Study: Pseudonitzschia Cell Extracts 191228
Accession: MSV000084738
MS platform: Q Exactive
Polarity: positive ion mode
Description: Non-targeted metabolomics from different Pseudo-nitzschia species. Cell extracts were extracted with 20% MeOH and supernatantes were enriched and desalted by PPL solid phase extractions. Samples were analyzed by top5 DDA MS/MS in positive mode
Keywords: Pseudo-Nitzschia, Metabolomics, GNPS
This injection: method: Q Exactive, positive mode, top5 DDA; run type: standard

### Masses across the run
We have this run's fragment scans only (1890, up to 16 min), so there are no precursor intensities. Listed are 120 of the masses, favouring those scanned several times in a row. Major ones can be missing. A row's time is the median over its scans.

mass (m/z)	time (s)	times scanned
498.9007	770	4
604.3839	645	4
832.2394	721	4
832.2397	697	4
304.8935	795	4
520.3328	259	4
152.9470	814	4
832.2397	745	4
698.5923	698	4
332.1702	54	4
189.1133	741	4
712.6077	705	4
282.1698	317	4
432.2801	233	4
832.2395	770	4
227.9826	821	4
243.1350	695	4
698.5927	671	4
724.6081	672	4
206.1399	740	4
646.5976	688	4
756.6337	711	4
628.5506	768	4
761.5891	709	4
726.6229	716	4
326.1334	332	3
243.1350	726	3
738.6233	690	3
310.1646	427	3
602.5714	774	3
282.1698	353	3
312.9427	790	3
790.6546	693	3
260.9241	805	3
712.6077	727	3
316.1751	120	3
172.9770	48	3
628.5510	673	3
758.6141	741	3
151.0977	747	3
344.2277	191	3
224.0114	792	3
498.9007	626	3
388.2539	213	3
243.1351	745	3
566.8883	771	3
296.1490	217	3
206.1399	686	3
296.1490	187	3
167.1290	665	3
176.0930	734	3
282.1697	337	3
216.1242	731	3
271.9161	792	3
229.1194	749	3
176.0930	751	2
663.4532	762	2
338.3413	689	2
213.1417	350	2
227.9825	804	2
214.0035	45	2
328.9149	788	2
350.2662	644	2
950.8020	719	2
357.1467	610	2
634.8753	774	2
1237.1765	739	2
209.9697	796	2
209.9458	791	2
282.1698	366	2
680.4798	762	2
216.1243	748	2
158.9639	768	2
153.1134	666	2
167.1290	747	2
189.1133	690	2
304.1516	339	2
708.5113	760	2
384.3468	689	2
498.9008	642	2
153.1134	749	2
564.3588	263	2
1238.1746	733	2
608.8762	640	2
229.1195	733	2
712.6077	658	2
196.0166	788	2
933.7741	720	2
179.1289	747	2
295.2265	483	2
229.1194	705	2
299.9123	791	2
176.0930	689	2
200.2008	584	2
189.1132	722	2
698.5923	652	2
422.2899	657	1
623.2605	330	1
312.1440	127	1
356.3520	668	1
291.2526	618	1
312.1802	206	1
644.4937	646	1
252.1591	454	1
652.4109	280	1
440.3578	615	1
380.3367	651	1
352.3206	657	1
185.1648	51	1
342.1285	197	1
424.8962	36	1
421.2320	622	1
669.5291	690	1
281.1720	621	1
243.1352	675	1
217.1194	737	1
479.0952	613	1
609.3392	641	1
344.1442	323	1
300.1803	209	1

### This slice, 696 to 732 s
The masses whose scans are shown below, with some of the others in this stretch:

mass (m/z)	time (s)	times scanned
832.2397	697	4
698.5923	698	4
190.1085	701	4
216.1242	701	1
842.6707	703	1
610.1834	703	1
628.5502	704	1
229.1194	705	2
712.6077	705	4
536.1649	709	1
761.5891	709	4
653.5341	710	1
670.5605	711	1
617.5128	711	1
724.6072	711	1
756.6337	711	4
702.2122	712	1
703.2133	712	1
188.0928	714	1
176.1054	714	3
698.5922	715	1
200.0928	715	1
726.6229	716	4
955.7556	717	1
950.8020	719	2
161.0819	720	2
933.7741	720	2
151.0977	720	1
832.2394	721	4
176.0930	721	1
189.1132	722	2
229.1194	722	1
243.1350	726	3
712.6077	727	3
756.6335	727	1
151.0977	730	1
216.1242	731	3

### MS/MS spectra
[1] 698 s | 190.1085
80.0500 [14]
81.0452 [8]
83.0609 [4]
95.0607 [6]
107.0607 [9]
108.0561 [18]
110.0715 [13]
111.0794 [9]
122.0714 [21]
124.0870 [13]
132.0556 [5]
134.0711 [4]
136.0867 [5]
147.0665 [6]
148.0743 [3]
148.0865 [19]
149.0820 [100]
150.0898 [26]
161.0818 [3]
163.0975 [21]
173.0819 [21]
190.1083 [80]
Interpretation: Ion formula C9H12N5+; adduct and structure open. Estimated probability 0.99.
Annotated peaks:
m/z 80.0500 C5H6N+
m/z 81.0452 C4H5N2+
m/z 83.0609 C4H7N2+
m/z 95.0607 C5H7N2+
m/z 107.0607 C6H7N2+
m/z 108.0561 C5H6N3+
m/z 110.0715 C5H8N3+
m/z 122.0714 C6H8N3+
m/z 124.0870 C6H10N3+
m/z 132.0556 C7H6N3+
m/z 136.0867 C7H10N3+
m/z 147.0665 C7H7N4+
m/z 148.0865 C8H10N3+
m/z 149.0820 C7H9N4+
m/z 150.0898 C7H10N4+•
m/z 163.0975 C8H11N4+
m/z 173.0819 C9H9N4+
m/z 190.1083 precursor

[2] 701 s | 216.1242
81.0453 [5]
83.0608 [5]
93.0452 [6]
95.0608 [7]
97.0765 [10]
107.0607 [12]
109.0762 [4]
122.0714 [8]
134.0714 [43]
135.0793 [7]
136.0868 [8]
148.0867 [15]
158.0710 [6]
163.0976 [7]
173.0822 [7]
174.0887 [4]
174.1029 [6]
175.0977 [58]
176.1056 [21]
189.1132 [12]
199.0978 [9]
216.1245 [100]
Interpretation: Ion formula C11H14N5+; adduct and structure open. Estimated probability 1.00.
Annotated peaks:
m/z 81.0453 C4H5N2+
m/z 83.0608 C4H7N2+
m/z 93.0452 C5H5N2+
m/z 95.0608 C5H7N2+
m/z 97.0765 C5H9N2+
m/z 107.0607 C6H7N2+
m/z 109.0762 C6H9N2+
m/z 122.0714 C6H8N3+
m/z 134.0714 C7H8N3+
m/z 135.0793 C7H9N3+•
m/z 136.0868 C7H10N3+
m/z 148.0867 C8H10N3+
m/z 158.0710 C9H8N3+
m/z 163.0976 C8H11N4+
m/z 173.0822 C9H9N4+
m/z 174.1029 C10H12N3+
m/z 175.0977 C9H11N4+
m/z 176.1056 C9H12N4+•
m/z 189.1132 C10H13N4+
m/z 199.0978 C11H11N4+
m/z 216.1245 precursor

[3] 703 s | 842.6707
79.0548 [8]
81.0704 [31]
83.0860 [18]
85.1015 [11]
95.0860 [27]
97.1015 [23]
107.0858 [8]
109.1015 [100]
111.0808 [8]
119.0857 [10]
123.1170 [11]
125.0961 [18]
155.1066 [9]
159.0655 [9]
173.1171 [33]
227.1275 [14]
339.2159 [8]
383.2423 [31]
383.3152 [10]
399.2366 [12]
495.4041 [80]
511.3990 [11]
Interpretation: No confident match or formula.

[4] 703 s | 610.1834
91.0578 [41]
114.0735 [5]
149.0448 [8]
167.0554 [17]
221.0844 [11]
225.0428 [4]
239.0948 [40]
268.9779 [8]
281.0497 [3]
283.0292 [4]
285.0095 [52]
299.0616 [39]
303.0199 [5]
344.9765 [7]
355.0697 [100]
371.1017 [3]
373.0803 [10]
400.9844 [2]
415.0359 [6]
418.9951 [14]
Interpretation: Reads as siloxane background ion. Estimated probability 0.95.

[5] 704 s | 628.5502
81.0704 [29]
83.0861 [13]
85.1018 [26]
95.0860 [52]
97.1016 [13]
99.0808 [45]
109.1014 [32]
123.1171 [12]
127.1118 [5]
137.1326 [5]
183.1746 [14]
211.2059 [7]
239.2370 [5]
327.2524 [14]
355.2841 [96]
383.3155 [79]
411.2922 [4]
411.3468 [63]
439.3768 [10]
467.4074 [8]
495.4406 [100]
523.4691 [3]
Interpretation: triacylglycerol; TG 34:0; C37H70O6; [M+NH4]+. Sum composition; the individual chains are not resolved.
Annotated peaks:
m/z 81.0704 C6H9+
m/z 83.0861 C6H11+
m/z 85.1018 C6H13+
m/z 95.0860 C7H11+
m/z 97.1016 C7H13+
m/z 99.0808 C6H11O+
m/z 109.1014 C8H13+
m/z 123.1171 C9H15+
m/z 127.1118 C8H15O+
m/z 137.1326 C10H17+
m/z 183.1746 C12H23O+
m/z 211.2059 C14H27O+
m/z 239.2370 C16H31O+
m/z 355.2841 C21H39O4+
m/z 383.3155 C23H43O4+
m/z 411.3468 C25H47O4+
m/z 495.4406 C31H59O4+

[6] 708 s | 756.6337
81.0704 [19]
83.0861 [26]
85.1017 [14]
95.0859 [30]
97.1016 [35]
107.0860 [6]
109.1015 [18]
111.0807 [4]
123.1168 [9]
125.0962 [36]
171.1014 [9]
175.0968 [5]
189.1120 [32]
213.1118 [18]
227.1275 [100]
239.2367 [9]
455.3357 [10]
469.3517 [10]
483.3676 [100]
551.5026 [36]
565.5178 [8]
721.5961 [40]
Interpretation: Ion formula C44H86NO8+; adduct and structure open. Estimated probability 1.00. Likely class: Glycerolipids.
Annotated peaks:
m/z 81.0704 C6H9+
m/z 83.0861 C6H11+
m/z 85.1017 C6H13+
m/z 95.0859 C7H11+
m/z 97.1016 C7H13+
m/z 107.0860 C8H11+
m/z 109.1015 C8H13+
m/z 111.0807 C7H11O+
m/z 123.1168 C9H15+
m/z 125.0962 C8H13O+
m/z 171.1014 C9H15O3+
m/z 175.0968 C8H15O4+
m/z 189.1120 C9H17O4+
m/z 213.1118 C11H17O4+
m/z 227.1275 C12H19O4+
m/z 239.2367 C16H31O+

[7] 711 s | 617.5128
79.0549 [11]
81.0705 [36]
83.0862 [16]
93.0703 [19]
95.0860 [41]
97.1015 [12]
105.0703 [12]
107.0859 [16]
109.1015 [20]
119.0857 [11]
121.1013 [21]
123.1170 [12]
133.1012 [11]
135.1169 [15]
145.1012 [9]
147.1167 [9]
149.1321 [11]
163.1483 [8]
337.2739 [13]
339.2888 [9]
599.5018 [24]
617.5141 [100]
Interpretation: Ion formula probably C39H69O5+. Estimated probability 0.70.
Annotated peaks:
m/z 79.0549 C6H7+
m/z 81.0705 C6H9+
m/z 83.0862 C6H11+
m/z 93.0703 C7H9+
m/z 95.0860 C7H11+
m/z 97.1015 C7H13+
m/z 105.0703 C8H9+
m/z 107.0859 C8H11+
m/z 109.1015 C8H13+
m/z 119.0857 C9H11+
m/z 121.1013 C9H13+
m/z 123.1170 C9H15+
m/z 133.1012 C10H13+
m/z 135.1169 C10H15+
m/z 145.1012 C11H13+
m/z 147.1167 C11H15+
m/z 149.1321 C11H17+
m/z 163.1483 C12H19+
m/z 337.2739 C21H37O3+
m/z 617.5141 precursor

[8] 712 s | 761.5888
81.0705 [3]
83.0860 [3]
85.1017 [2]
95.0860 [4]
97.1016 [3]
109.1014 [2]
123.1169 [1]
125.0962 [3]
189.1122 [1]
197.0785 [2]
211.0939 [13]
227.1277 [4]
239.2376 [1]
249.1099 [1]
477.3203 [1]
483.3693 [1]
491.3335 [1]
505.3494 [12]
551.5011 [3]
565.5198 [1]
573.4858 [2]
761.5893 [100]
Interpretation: Ion formula probably C44H82NaO8+.
Annotated peaks:
m/z 81.0705 C6H9+
m/z 83.0860 C6H11+
m/z 85.1017 C6H13+
m/z 95.0860 C7H11+
m/z 97.1016 C7H13+
m/z 109.1014 C8H13+
m/z 123.1169 C9H15+
m/z 125.0962 C8H13O+
m/z 189.1122 C9H17O4+
m/z 197.0785 C8H14NaO4+
m/z 211.0939 C9H16NaO4+
m/z 227.1277 C12H19O4+
m/z 239.2376 C16H31O+
m/z 249.1099 C12H18NaO4+
m/z 477.3203 C26H46NaO6+
m/z 483.3693 C28H51O6+
m/z 551.5011 C33H68NaO4+
m/z 565.5198 C36H69O4+
m/z 573.4858 C35H66NaO4+
m/z 761.5893 precursor

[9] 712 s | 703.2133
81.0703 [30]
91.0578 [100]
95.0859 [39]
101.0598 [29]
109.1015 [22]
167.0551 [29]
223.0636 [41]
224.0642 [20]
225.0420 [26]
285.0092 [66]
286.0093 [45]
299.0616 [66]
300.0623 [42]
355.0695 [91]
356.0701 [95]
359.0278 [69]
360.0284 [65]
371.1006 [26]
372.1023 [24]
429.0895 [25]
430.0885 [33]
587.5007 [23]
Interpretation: Reads as siloxane background ion. Estimated probability 0.95.

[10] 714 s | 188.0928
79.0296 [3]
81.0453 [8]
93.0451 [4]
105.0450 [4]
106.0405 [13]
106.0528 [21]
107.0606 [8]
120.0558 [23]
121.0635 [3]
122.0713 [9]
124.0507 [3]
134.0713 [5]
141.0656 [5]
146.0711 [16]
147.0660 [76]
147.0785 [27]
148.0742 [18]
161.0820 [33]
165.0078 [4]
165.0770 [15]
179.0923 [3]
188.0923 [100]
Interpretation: Ion formula C9H10N5+; adduct and structure open. Estimated probability 0.98.
Annotated peaks:
m/z 79.0296 C4H3N2+
m/z 81.0453 C4H5N2+
m/z 93.0451 C5H5N2+
m/z 105.0450 C6H5N2+
m/z 106.0405 C5H4N3+
m/z 106.0528 C6H6N2+•
m/z 107.0606 C6H7N2+
m/z 120.0558 C6H6N3+
m/z 122.0713 C6H8N3+
m/z 134.0713 C7H8N3+
m/z 146.0711 C8H8N3+
m/z 147.0660 C7H7N4+
m/z 147.0785 C8H9N3+•
m/z 148.0742 C7H8N4+•
m/z 161.0820 C8H9N4+
m/z 188.0923 precursor

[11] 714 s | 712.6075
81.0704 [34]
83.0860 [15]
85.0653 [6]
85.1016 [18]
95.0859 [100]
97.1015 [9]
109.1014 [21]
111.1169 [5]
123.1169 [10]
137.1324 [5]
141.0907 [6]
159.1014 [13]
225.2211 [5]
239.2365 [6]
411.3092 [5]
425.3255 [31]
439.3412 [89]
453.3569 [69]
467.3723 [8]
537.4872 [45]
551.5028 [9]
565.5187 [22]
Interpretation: Ion formula probably C42H82NO7+.

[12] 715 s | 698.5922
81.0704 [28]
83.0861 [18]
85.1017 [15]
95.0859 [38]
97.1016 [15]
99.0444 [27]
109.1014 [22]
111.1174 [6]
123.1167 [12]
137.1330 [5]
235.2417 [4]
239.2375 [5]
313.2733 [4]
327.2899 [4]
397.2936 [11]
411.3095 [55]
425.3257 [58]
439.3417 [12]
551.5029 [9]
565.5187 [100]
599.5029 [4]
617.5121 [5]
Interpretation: Ion formula C41H80NO7+; adduct and structure open.

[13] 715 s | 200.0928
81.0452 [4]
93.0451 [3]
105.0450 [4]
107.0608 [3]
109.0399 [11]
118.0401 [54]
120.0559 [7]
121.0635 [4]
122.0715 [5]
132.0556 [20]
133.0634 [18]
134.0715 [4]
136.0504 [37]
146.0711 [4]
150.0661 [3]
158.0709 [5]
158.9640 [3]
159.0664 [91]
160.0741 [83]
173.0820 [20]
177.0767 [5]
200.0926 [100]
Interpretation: Ion formula C10H10N5+; adduct and structure open. Estimated probability 0.93.
Annotated peaks:
m/z 105.0450 C6H5N2+
m/z 118.0401 C6H4N3+
m/z 120.0559 C6H6N3+
m/z 122.0715 C6H8N3+
m/z 132.0556 C7H6N3+
m/z 133.0634 C7H7N3+•
m/z 134.0715 C7H8N3+
m/z 146.0711 C8H8N3+
m/z 158.0709 C9H8N3+
m/z 159.0664 C8H7N4+
m/z 160.0741 C8H8N4+•
m/z 173.0820 C9H9N4+
m/z 200.0926 precursor

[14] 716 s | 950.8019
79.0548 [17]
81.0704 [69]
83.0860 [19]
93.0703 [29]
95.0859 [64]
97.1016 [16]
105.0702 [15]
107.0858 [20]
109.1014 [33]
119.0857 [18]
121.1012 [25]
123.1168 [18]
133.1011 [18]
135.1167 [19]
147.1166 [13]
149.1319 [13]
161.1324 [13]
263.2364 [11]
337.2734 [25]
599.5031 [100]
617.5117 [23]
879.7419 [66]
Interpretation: Ion formula probably C57H108NO9+. Estimated probability 0.75.
Annotated peaks:
m/z 79.0548 C6H7+
m/z 81.0704 C6H9+
m/z 83.0860 C6H11+
m/z 93.0703 C7H9+
m/z 95.0859 C7H11+
m/z 97.1016 C7H13+
m/z 105.0702 C8H9+
m/z 107.0858 C8H11+
m/z 109.1014 C8H13+
m/z 119.0857 C9H11+
m/z 121.1012 C9H13+
m/z 123.1168 C9H15+
m/z 133.1011 C10H13+
m/z 135.1167 C10H15+
m/z 147.1166 C11H15+
m/z 161.1324 C12H17+

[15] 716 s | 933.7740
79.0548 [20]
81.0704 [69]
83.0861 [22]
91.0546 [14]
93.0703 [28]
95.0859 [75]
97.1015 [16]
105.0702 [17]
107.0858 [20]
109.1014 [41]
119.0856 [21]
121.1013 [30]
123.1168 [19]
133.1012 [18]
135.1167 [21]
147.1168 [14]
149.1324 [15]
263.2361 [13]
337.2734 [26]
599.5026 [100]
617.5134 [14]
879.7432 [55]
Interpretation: Ion formula probably C57H105O9+. Estimated probability 0.69.
Annotated peaks:
m/z 79.0548 C6H7+
m/z 81.0704 C6H9+
m/z 83.0861 C6H11+
m/z 91.0546 C7H7+
m/z 93.0703 C7H9+
m/z 95.0859 C7H11+
m/z 97.1015 C7H13+
m/z 105.0702 C8H9+
m/z 107.0858 C8H11+
m/z 109.1014 C8H13+
m/z 119.0856 C9H11+
m/z 121.1013 C9H13+
m/z 123.1168 C9H15+
m/z 133.1012 C10H13+
m/z 135.1167 C10H15+
m/z 147.1168 C11H15+
m/z 149.1324 C11H17+

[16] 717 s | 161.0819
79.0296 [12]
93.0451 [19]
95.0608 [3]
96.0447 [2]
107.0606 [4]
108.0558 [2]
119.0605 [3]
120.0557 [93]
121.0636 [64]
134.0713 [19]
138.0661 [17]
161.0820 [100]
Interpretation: Ion formula C8H9N4+; adduct and structure open. Estimated probability 1.00.
Annotated peaks:
m/z 79.0296 C4H3N2+
m/z 93.0451 C5H5N2+
m/z 107.0606 C6H7N2+
m/z 120.0557 C6H6N3+
m/z 121.0636 C6H7N3+•
m/z 134.0713 C7H8N3+
m/z 161.0820 precursor

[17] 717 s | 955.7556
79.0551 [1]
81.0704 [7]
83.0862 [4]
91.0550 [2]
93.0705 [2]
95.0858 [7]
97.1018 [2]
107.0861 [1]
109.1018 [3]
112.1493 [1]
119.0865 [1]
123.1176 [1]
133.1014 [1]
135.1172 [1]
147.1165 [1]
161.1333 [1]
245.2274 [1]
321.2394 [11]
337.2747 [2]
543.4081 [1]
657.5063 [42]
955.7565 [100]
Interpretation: Ion formula probably C57H104NaO9+.
Annotated peaks:
m/z 81.0704 C6H9+
m/z 83.0862 C6H11+
m/z 91.0550 C7H7+
m/z 93.0705 C7H9+
m/z 95.0858 C7H11+
m/z 97.1018 C7H13+
m/z 109.1018 C8H13+
m/z 337.2747 C21H37O3+
m/z 657.5063 C39H70NaO6+
m/z 955.7565 precursor

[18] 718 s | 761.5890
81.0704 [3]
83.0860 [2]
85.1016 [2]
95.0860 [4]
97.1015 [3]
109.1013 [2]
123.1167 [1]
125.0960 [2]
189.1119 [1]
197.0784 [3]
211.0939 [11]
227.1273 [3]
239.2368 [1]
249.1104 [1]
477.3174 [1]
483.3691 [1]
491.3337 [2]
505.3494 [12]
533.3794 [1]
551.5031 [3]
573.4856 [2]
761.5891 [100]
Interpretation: Ion formula C44H82NaO8+; adduct and structure open. Estimated probability 1.00. Likely class: Glycerolipids.
Annotated peaks:
m/z 81.0704 C6H9+
m/z 83.0860 C6H11+
m/z 85.1016 C6H13+
m/z 95.0860 C7H11+
m/z 97.1015 C7H13+
m/z 109.1013 C8H13+
m/z 123.1167 C9H15+
m/z 125.0960 C8H13O+
m/z 189.1119 C9H17O4+
m/z 197.0784 C8H14NaO4+
m/z 211.0939 C9H16NaO4+
m/z 239.2368 C16H31O+
m/z 249.1104 C12H18NaO4+
m/z 483.3691 C28H51O6+
m/z 551.5031 C33H68NaO4+
m/z 573.4856 C35H66NaO4+
m/z 761.5891 precursor

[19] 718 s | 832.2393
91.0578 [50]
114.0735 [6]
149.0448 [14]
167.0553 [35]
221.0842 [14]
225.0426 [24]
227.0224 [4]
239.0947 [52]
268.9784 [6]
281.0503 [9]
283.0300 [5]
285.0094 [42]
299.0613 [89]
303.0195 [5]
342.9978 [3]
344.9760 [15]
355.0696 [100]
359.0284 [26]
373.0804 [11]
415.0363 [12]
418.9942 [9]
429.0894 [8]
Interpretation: Reads as siloxane background ion. Estimated probability 0.95.

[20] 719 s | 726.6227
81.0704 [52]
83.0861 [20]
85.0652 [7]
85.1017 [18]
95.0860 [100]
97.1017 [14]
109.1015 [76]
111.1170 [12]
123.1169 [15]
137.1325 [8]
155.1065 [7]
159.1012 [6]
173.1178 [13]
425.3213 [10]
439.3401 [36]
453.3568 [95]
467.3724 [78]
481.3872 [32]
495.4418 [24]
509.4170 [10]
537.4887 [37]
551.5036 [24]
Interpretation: Ion formula probably C43H84NO7+.
Annotated peaks:
m/z 81.0704 C6H9+
m/z 83.0861 C6H11+
m/z 85.0652 C5H9O+
m/z 85.1017 C6H13+
m/z 95.0860 C7H11+
m/z 97.1017 C7H13+
m/z 109.1015 C8H13+
m/z 111.1170 C8H15+
m/z 123.1169 C9H15+
m/z 137.1325 C10H17+
m/z 155.1065 C9H15O2+
m/z 159.1012 C8H15O3+
m/z 173.1178 C9H17O3+
m/z 495.4418 C31H59O4+
m/z 537.4887 C34H65O4+
m/z 551.5036 C35H67O4+

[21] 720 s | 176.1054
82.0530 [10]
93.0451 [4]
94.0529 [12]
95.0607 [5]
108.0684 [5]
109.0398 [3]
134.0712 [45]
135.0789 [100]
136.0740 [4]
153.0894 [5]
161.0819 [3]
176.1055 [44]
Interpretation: No annotation.

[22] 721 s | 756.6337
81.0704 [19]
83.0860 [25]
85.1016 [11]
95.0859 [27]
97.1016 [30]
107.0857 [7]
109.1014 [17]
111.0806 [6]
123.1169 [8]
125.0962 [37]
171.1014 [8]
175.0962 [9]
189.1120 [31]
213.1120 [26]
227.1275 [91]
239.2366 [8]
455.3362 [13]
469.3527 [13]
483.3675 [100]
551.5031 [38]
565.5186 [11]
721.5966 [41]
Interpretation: Ion formula C44H86NO8+; adduct and structure open. Estimated probability 1.00. Likely class: Glycerolipids.
Annotated peaks:
m/z 81.0704 C6H9+
m/z 83.0860 C6H11+
m/z 85.1016 C6H13+
m/z 95.0859 C7H11+
m/z 97.1016 C7H13+
m/z 107.0857 C8H11+
m/z 109.1014 C8H13+
m/z 111.0806 C7H11O+
m/z 123.1169 C9H15+
m/z 125.0962 C8H13O+
m/z 171.1014 C9H15O3+
m/z 175.0962 C8H15O4+
m/z 189.1120 C9H17O4+
m/z 213.1120 C11H17O4+
m/z 227.1275 C12H19O4+
m/z 239.2366 C16H31O+
m/z 469.3527 C27H49O6+

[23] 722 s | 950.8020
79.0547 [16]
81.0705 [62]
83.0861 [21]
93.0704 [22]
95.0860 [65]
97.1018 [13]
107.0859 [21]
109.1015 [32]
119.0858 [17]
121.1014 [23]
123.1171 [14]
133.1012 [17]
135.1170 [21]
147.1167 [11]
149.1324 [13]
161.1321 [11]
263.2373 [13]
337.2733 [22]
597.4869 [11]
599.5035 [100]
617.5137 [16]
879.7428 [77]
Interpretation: Ion formula probably C57H108NO9+. Estimated probability 0.75.
Annotated peaks:
m/z 79.0547 C6H7+
m/z 81.0705 C6H9+
m/z 83.0861 C6H11+
m/z 93.0704 C7H9+
m/z 95.0860 C7H11+
m/z 97.1018 C7H13+
m/z 107.0859 C8H11+
m/z 109.1015 C8H13+
m/z 119.0858 C9H11+
m/z 121.1014 C9H13+
m/z 123.1171 C9H15+
m/z 133.1012 C10H13+
m/z 135.1170 C10H15+
m/z 147.1167 C11H15+
m/z 149.1324 C11H17+
m/z 161.1321 C12H17+
m/z 263.2373 C18H31O+
m/z 617.5137 C39H69O5+

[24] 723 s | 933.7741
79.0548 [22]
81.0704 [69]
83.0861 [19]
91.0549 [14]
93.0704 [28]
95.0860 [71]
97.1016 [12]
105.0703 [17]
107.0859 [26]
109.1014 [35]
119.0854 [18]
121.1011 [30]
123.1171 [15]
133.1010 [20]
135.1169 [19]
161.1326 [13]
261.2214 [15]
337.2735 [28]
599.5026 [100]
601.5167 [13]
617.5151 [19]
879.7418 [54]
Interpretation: Ion formula probably C57H105O9+. Estimated probability 0.69.
Annotated peaks:
m/z 79.0548 C6H7+
m/z 81.0704 C6H9+
m/z 83.0861 C6H11+
m/z 91.0549 C7H7+
m/z 93.0704 C7H9+
m/z 95.0860 C7H11+
m/z 97.1016 C7H13+
m/z 105.0703 C8H9+
m/z 107.0859 C8H11+
m/z 109.1014 C8H13+
m/z 119.0854 C9H11+
m/z 121.1011 C9H13+
m/z 123.1171 C9H15+
m/z 133.1010 C10H13+
m/z 135.1169 C10H15+
m/z 161.1326 C12H17+
m/z 261.2214 C18H29O+
m/z 617.5151 C39H69O5+

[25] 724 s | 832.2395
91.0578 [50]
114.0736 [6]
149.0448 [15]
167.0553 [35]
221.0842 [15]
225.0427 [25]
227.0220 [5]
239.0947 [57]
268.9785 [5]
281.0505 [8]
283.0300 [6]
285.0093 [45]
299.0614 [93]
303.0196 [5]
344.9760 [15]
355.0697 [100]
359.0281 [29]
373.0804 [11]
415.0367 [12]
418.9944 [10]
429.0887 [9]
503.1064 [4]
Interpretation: Reads as siloxane background ion. Estimated probability 0.95.

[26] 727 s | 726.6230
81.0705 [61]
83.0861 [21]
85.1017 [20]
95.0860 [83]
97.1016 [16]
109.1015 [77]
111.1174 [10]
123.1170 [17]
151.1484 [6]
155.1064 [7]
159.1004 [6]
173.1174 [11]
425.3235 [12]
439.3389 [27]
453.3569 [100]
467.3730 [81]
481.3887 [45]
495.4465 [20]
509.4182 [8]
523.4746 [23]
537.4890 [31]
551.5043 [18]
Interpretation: Ion formula C43H84NO7+; adduct and structure open. Estimated probability 0.98. Likely class: Glycerolipids.
Annotated peaks:
m/z 81.0705 C6H9+
m/z 83.0861 C6H11+
m/z 85.1017 C6H13+
m/z 95.0860 C7H11+
m/z 97.1016 C7H13+
m/z 109.1015 C8H13+
m/z 111.1174 C8H15+
m/z 123.1170 C9H15+
m/z 151.1484 C11H19+
m/z 155.1064 C9H15O2+
m/z 173.1174 C9H17O3+
m/z 467.3730 C28H51O5+
m/z 481.3887 C29H53O5+
m/z 523.4746 C33H63O4+
m/z 537.4890 C34H65O4+
m/z 551.5043 C35H67O4+

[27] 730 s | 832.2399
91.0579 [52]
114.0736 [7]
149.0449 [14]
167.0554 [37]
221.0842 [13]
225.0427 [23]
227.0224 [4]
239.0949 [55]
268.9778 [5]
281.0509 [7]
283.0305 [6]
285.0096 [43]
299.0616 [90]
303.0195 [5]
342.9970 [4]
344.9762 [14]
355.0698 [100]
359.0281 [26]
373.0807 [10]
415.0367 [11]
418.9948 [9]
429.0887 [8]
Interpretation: Reads as siloxane background ion. Estimated probability 0.95.

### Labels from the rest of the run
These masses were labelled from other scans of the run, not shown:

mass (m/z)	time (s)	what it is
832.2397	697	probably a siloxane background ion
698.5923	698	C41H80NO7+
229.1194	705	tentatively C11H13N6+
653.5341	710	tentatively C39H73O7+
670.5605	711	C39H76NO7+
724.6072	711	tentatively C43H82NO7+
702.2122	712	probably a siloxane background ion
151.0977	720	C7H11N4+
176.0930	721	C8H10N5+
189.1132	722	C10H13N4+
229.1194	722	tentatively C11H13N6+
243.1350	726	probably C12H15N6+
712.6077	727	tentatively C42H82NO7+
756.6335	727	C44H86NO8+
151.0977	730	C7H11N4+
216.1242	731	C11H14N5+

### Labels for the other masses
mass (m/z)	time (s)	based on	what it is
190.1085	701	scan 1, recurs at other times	C9H12N5+ (perhaps background, or a peak's tail)
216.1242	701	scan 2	C11H14N5+
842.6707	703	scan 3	unlabelled
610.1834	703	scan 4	probably a siloxane background ion
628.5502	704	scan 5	TG 34:0, C37H70O6 [M+NH4]+
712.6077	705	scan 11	tentatively C42H82NO7+
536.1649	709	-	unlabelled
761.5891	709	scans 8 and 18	tentatively C44H82NaO8+
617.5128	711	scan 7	tentatively C39H69O5+
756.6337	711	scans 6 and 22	C44H86NO8+
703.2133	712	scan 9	probably a siloxane background ion
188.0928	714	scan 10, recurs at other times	C9H10N5+ (perhaps background, or a peak's tail)
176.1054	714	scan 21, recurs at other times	unlabelled (perhaps background, or a peak's tail)
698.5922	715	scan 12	probably C41H80NO7+
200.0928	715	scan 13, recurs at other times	C10H10N5+ (perhaps background, or a peak's tail)
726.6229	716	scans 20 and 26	tentatively C43H84NO7+
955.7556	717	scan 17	tentatively C57H104NaO9+
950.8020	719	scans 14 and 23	tentatively C57H108NO9+
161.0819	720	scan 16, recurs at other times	C8H9N4+ (perhaps background, or a peak's tail)
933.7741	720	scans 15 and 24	tentatively C57H105O9+
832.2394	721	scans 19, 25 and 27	probably a siloxane background ion